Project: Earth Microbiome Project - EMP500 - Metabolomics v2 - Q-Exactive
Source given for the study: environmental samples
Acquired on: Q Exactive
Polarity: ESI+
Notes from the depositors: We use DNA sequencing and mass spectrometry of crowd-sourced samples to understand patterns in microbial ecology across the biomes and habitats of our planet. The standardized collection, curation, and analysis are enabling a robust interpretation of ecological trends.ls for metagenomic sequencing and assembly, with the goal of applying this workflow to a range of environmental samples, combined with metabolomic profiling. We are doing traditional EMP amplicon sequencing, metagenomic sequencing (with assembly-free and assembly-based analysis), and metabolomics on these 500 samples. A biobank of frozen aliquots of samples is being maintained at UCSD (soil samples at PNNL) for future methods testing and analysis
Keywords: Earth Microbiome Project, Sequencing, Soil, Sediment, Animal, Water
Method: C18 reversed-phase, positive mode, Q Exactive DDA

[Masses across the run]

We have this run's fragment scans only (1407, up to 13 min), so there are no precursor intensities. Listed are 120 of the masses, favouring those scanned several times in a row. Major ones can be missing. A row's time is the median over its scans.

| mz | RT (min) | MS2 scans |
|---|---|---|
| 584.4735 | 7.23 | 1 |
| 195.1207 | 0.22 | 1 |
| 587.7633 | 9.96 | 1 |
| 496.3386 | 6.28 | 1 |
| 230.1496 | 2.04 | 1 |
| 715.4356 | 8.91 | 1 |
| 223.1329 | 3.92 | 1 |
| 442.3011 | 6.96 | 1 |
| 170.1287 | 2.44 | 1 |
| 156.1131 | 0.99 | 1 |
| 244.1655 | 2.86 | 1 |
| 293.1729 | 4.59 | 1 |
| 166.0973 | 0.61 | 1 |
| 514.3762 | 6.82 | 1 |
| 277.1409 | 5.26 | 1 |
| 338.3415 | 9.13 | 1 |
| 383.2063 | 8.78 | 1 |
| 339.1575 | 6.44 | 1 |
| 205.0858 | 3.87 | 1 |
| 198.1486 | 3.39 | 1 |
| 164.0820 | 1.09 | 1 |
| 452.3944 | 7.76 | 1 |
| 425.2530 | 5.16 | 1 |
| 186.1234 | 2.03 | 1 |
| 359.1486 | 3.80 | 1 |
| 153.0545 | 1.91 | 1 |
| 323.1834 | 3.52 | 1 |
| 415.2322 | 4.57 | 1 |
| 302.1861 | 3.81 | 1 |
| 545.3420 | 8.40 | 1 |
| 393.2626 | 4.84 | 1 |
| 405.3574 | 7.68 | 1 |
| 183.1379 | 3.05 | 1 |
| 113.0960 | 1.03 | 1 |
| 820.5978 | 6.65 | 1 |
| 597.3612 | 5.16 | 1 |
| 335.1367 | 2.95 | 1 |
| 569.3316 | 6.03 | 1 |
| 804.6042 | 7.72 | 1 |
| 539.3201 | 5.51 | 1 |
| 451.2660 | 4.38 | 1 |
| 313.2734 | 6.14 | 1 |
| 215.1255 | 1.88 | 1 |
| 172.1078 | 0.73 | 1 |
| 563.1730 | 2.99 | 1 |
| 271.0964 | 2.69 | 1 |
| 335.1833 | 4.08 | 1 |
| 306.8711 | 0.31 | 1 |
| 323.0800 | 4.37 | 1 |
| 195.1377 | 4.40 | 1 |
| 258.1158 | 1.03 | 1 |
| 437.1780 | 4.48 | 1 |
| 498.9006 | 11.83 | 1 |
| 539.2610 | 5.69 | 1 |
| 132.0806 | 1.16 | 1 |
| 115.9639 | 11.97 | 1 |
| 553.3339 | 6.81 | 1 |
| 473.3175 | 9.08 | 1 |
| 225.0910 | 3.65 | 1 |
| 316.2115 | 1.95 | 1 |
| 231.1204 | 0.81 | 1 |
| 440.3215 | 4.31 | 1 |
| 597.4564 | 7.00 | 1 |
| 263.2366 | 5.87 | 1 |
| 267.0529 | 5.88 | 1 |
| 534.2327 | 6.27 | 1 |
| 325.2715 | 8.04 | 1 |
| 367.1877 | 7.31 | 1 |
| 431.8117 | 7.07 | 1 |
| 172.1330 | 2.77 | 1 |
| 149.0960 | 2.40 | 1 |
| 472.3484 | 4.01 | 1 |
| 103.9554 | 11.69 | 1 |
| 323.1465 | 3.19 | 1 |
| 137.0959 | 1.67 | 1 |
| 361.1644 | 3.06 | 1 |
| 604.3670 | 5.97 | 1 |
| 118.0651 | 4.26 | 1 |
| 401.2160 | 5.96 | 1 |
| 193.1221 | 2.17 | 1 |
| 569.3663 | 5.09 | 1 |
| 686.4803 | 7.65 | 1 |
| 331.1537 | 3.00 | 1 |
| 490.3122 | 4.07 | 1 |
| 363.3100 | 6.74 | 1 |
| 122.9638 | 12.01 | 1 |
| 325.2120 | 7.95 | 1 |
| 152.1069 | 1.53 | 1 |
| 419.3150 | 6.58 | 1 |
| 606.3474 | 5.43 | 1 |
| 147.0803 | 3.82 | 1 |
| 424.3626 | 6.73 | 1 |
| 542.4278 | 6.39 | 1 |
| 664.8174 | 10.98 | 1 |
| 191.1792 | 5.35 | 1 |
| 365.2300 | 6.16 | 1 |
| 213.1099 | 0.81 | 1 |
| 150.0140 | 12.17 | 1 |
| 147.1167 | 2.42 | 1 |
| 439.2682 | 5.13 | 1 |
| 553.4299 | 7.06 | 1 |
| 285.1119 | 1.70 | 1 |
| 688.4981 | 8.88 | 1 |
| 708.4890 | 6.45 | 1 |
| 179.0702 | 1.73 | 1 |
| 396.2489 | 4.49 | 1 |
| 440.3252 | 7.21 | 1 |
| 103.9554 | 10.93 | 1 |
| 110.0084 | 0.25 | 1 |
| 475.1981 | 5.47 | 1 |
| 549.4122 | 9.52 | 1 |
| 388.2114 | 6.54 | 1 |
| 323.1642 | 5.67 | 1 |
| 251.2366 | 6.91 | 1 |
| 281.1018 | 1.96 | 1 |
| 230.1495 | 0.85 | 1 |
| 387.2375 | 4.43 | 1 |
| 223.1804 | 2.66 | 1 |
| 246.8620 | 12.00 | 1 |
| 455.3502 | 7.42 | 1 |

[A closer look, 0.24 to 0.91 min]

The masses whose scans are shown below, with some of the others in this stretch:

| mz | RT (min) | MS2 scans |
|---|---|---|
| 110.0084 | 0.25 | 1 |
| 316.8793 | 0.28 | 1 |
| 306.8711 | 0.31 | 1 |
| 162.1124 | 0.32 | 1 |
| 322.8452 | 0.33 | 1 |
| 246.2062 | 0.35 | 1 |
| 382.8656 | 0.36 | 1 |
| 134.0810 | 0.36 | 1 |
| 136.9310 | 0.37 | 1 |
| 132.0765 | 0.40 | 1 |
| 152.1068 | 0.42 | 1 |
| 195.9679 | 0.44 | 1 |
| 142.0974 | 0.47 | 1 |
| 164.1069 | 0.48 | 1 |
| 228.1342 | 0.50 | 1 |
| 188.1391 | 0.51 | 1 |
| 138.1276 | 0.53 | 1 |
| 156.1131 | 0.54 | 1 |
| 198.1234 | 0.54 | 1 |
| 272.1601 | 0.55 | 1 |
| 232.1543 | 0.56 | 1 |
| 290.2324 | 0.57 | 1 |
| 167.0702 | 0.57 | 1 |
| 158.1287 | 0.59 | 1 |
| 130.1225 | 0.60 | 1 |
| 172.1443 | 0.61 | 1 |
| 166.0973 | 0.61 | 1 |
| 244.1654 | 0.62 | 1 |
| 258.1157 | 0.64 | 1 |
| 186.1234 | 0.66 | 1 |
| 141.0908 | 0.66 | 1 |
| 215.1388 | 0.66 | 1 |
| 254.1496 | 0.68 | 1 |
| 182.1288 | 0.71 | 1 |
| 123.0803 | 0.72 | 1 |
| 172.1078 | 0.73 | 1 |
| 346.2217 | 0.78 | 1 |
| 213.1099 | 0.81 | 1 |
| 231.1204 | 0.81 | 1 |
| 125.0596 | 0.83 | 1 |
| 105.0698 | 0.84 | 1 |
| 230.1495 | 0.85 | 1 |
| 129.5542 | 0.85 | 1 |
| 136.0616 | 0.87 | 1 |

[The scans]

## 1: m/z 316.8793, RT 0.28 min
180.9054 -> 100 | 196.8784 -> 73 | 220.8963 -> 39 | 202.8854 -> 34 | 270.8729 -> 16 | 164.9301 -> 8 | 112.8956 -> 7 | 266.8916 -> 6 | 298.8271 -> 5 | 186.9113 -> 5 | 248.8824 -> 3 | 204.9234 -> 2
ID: Likely inorganic or metal-containing ion.

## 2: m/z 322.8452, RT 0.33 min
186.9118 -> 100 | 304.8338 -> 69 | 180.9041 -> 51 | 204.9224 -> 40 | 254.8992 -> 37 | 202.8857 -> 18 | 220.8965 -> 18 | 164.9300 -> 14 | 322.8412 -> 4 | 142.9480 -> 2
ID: Likely inorganic or metal-containing ion.

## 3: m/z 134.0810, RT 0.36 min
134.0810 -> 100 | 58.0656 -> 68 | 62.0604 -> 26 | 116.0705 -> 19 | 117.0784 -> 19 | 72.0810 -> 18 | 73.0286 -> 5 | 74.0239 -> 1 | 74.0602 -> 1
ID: Composition C5H12NO3+; not identified further.
Peak assignments:
  58.0656: C3H8N+ loss of C2H4O3
  62.0604: C2H8NO+ loss of C3H4O2
  72.0810: C4H10N+ loss of CH2O3
  73.0286: C3H5O2+ loss of C2H7NO
  116.0705: C5H10NO2+ loss of H2O
  134.0810: precursor

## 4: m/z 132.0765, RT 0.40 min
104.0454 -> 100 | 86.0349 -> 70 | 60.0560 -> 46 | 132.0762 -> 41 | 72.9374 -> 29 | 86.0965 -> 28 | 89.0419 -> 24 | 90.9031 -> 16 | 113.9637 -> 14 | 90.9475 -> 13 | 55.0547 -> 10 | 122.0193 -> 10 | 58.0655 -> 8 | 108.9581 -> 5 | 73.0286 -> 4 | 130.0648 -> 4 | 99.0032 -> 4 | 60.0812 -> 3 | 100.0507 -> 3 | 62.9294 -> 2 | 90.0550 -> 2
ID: Likely formula C4H9N3O2 ([M+H]+, ion C4H10N3O2+). Likely class: Carboxylic acids and derivatives.
Chance of each structure for C4H9N3O2 [M+H]+:
  0.07 CCOC(=O)NN=NC (in silico)
  0.04 ethyl N-(diaminomethylidene)carbamate, CCOC(=O)N=C(N)N
  0.03 CCOC(=O)NC=NN (in silico)
  0.86 none of these
Peak assignments:
  58.0655: C3H8N+ loss of CH2N2O2
  73.0286: C3H5O2+ loss of CH5N3
  132.0762: precursor

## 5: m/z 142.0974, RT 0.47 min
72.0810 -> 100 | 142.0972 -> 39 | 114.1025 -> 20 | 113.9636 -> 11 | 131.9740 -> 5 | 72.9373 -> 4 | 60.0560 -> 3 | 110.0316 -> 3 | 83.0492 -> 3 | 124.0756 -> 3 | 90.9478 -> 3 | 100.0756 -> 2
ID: Composition C6H12N3O+; not identified further.
Chance of each structure for C6H11N3O [M+H]+:
  0.31 2-imino-1,5,5-trimethylimidazolidin-4-one, CN1C(=N)NC(=O)C1(C)C
  0.69 none of these
Peak assignments:
  72.0810: C4H10N+ loss of C2H2N2O
  114.1025: C5H12N3+ loss of CO
  142.0972: precursor

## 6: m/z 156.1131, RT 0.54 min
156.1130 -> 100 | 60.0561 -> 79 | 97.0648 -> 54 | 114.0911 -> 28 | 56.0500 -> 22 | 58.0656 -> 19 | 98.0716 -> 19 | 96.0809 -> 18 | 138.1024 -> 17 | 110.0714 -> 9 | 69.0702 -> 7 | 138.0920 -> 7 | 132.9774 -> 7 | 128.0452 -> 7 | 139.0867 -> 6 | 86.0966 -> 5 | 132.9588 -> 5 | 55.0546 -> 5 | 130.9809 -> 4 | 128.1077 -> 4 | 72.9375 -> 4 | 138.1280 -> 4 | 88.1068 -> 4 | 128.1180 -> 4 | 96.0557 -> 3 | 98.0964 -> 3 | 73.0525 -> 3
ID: Composition C7H14N3O+; not identified further.
Peak assignments:
  55.0546: C4H7+
  56.0500: C3H6N+
  58.0656: C3H8N+ loss of C4H6N2O
  69.0702: C5H9+ loss of C2H5N3O
  86.0966: C5H12N+ loss of C2H2N2O
  96.0557: C4H6N3+ loss of C3H8O
  96.0809: C6H10N+ loss of CH4N2O
  97.0648: C6H9O+ loss of CH5N3
  98.0716: C4H8N3+ loss of C3H6O
  98.0964: C6H12N+ loss of CH2N2O
  110.0714: C5H8N3+ loss of C2H6O
  114.0911: C6H12NO+ loss of CH2N2
  128.1180: C6H14N3+ loss of CO
  138.1024: C7H12N3+ loss of H2O
  139.0867: C7H11N2O+ loss of NH3
  156.1130: precursor

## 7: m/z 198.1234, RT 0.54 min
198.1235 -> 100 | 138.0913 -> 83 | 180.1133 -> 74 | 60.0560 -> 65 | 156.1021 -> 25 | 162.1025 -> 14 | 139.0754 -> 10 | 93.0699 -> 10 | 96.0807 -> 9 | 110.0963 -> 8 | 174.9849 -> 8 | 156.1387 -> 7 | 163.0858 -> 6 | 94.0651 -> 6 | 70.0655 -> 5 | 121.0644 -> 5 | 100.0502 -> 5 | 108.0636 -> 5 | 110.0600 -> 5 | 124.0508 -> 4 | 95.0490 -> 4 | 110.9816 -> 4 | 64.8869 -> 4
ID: Composition C9H16N3O2+; not identified further.
Peak assignments:
  70.0655: C4H8N+
  93.0699: C7H9+
  94.0651: C6H8N+
  95.0490: C6H7O+
  96.0807: C6H10N+
  100.0502: C3H6N3O+ loss of C6H10O
  110.0600: C6H8NO+ loss of C3H8N2O
  110.0963: C7H12N+ loss of C2H4N2O2
  121.0644: C8H9O+ loss of CH7N3O
  124.0508: C5H6N3O+ loss of C4H10O
  138.0913: C8H12NO+ loss of CH4N2O
  139.0754: C8H11O2+ loss of CH5N3
  156.1021: C8H14NO2+ loss of CH2N2
  162.1025: C9H12N3+ loss of 2 H2O
  163.0858: C9H11N2O+ loss of H2O + NH3
  180.1133: C9H14N3O+ loss of H2O
  198.1235: precursor

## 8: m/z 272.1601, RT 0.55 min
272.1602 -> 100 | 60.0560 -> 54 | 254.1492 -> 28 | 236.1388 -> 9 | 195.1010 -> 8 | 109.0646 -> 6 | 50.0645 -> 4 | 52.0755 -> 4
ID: Composition C12H22N3O4+; not identified further.
Peak assignments:
  109.0646: C7H9O+
  195.1010: C11H15O3+ loss of CH7N3O
  236.1388: C12H18N3O2+ loss of 2 H2O
  254.1492: C12H20N3O3+ loss of H2O
  272.1602: precursor

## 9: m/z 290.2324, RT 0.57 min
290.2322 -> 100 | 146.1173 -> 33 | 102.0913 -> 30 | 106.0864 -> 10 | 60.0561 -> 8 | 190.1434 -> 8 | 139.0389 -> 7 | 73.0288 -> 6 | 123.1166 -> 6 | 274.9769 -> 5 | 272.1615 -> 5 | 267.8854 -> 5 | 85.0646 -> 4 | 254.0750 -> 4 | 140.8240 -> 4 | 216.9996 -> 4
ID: Composition C15H32NO4+; not identified further.
Peak assignments:
  73.0288: C3H5O2+
  85.0646: C5H9O+
  102.0913: C5H12NO+
  106.0864: C4H12NO2+
  123.1166: C9H15+
  146.1173: C7H16NO2+
  190.1434: C9H20NO3+
  290.2322: precursor

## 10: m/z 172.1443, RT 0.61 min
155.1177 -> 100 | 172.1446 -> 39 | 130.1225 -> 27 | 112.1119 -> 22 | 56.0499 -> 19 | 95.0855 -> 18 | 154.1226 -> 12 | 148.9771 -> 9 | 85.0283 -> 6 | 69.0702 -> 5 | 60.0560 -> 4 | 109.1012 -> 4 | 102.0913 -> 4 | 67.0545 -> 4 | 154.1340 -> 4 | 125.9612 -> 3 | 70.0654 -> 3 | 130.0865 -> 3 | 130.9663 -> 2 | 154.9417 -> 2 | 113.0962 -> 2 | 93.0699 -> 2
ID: Composition C8H18N3O+; not identified further.
Peak assignments:
  56.0499: C3H6N+
  69.0702: C5H9+
  95.0855: C7H11+ loss of CH7N3O
  102.0913: C5H12NO+ loss of C3H6N2
  112.1119: C7H14N+ loss of CH4N2O
  130.1225: C7H16NO+ loss of CH2N2
  155.1177: C8H15N2O+ loss of NH3
  172.1446: precursor

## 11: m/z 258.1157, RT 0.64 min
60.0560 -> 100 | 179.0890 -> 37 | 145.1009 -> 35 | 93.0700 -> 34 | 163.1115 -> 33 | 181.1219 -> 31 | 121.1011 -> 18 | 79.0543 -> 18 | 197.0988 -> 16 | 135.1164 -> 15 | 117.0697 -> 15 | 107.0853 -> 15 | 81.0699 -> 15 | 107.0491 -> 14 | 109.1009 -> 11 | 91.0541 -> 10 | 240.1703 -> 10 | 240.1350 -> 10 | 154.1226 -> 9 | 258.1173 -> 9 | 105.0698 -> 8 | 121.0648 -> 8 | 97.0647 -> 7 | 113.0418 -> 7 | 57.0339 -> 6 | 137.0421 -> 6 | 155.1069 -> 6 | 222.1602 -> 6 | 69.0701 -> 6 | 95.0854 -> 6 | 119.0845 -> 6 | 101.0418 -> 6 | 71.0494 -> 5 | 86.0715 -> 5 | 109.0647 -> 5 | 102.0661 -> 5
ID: By mass alone: 163.1115 C11H15O+, 155.1069 C9H15O2+, 154.1226 C9H16NO+, 135.1164 C10H15+, 121.1011 C9H13+, 121.0648 C8H9O+, 109.1009 C8H13+, 109.0647 C7H9O+, 107.0853 C8H11+, 107.0491 C7H7O+, 105.0698 C8H9+, 97.0647 C6H9O+, 95.0854 C7H11+, 93.0700 C7H9+, 91.0541 C7H7+, 86.0715 C3H8N3+, 81.0699 C6H9+, 79.0543 C6H7+, 71.0494 C4H7O+, 69.0701 C5H9+, 57.0339 C3H5O+.

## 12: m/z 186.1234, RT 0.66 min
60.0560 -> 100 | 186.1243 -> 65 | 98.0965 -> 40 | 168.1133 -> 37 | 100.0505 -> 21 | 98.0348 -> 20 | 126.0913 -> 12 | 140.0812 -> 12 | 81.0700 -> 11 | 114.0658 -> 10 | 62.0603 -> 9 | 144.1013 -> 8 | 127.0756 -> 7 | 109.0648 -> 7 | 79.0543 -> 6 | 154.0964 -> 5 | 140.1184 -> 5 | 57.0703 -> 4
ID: Likely formula C8H15N3O2 ([M+H]+, ion C8H16N3O2+).
Peak assignments:
  57.0703: C4H9+
  79.0543: C6H7+
  81.0700: C6H9+
  98.0348: C3H4N3O+ loss of C5H12O
  98.0965: C6H12N+ loss of C2H4N2O2
  100.0505: C3H6N3O+ loss of C5H10O
  109.0648: C7H9O+ loss of CH7N3O
  114.0658: C4H8N3O+ loss of C4H8O
  126.0913: C7H12NO+ loss of CH4N2O
  127.0756: C7H11O2+ loss of CH5N3
  140.0812: C6H10N3O+ loss of C2H6O
  140.1184: C7H14N3+ loss of CH2O2
  144.1013: C7H14NO2+ loss of CH2N2
  154.0964: C7H12N3O+ loss of CH4O
  168.1133: C8H14N3O+ loss of H2O
  186.1243: precursor

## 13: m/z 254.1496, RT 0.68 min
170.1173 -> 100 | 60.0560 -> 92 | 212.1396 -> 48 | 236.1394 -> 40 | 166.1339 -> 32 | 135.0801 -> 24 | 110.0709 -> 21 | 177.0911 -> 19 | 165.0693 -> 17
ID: Ion formula probably C12H20N3O3+.
Peak assignments:
  110.0709: C5H8N3+
  135.0801: C9H11O+
  166.1339: C9H16N3+ loss of C3H4O3
  170.1173: C9H16NO2+ loss of C3H4N2O
  177.0911: C11H13O2+ loss of CH7N3O
  212.1396: C10H18N3O2+ loss of C2H2O
  236.1394: C12H18N3O2+ loss of H2O

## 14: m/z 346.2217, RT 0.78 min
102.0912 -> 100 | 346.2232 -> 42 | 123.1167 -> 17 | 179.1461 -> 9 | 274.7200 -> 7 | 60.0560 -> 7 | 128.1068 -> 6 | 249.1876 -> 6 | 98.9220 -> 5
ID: Likely formula C17H31NO6 ([M+H]+, ion C17H32NO6+).
Chance of each structure for C17H31NO6 [M+H]+:
  0.16 CC1(C)CC(OC(=O)CCC(=O)OCCO)CC(C)(C)N1CCO (in silico)
  0.05 CC1(C)CC(OCCOC(=O)CCC(=O)O)CC(C)(C)N1CCO (in silico)
  0.79 none of these
Peak assignments:
  102.0912: C5H12NO+
  123.1167: C9H15+
  128.1068: C7H14NO+
  346.2232: precursor

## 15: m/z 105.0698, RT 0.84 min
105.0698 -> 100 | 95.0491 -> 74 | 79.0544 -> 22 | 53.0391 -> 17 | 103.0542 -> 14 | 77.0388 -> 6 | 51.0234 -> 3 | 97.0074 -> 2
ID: Composition C8H9+; not identified further. Possibly formed in the source.

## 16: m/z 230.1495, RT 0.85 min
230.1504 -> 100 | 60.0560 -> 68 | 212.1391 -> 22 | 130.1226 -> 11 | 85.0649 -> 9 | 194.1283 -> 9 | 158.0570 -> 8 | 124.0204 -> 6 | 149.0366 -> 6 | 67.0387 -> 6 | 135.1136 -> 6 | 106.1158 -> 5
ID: Ion formula probably C10H20N3O3+.
Peak assignments:
  85.0649: C5H9O+
  130.1226: C7H16NO+
  135.1136: C5H15N2O2+ loss of C5H5NO
  194.1283: C10H16N3O+ loss of 2 H2O
  212.1391: C10H18N3O2+ loss of H2O
  230.1504: precursor

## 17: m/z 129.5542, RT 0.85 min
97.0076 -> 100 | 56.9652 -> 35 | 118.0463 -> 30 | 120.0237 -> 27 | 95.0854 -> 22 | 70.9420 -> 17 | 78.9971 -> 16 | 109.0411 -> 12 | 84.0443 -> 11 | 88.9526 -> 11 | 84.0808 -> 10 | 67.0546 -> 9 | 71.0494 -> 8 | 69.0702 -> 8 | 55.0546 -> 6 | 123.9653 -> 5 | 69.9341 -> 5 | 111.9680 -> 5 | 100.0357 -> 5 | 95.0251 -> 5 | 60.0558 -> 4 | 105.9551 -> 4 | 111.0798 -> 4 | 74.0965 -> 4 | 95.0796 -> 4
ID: Not annotated.

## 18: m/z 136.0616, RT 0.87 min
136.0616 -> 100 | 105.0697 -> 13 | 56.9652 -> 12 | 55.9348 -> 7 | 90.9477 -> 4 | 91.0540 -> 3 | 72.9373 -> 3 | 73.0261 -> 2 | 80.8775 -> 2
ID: Composition C5H6N5+; not identified further. A better scan would help confirm this.

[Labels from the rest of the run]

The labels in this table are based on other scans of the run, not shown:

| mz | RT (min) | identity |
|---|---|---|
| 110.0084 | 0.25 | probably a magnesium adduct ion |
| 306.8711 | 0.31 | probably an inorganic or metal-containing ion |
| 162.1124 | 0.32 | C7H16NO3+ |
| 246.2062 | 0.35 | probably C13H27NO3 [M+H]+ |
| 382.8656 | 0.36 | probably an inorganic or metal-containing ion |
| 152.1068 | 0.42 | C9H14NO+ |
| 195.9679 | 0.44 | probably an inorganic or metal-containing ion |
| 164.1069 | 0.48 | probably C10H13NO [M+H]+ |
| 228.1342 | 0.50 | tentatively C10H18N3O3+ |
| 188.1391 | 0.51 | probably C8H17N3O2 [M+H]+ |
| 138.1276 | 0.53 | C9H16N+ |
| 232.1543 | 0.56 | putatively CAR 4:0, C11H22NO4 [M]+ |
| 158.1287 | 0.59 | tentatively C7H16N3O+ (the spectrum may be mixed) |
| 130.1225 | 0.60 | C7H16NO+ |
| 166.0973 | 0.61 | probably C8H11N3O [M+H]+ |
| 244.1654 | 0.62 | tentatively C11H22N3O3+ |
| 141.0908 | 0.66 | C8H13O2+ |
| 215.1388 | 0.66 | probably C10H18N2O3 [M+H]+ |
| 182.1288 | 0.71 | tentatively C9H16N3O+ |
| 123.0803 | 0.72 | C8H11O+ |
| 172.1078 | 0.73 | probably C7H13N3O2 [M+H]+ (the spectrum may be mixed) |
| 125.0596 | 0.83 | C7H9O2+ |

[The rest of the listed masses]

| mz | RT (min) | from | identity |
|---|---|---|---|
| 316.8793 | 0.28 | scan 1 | probably an inorganic or metal-containing ion |
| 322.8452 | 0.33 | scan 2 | probably an inorganic or metal-containing ion |
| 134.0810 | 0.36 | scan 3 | C5H12NO3+ |
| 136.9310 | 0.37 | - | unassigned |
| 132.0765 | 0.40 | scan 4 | probably C4H9N3O2 [M+H]+ |
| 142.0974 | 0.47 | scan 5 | C6H12N3O+ |
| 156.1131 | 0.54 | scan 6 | C7H14N3O+ |
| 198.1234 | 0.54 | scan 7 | C9H16N3O2+ |
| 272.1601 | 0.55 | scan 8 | C12H22N3O4+ |
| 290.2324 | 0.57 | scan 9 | C15H32NO4+ |
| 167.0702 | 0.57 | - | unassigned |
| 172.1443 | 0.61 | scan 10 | C8H18N3O+ |
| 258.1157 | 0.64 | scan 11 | unassigned |
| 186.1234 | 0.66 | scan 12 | probably C8H15N3O2 [M+H]+ |
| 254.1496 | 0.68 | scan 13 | tentatively C12H20N3O3+ |
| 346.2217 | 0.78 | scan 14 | probably C17H31NO6 [M+H]+ |
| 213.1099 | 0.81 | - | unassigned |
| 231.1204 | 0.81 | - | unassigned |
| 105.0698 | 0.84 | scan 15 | probably C8H9+ |
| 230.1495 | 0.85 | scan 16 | tentatively C10H20N3O3+ |
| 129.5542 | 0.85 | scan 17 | unassigned |
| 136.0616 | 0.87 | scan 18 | probably C5H6N5+ |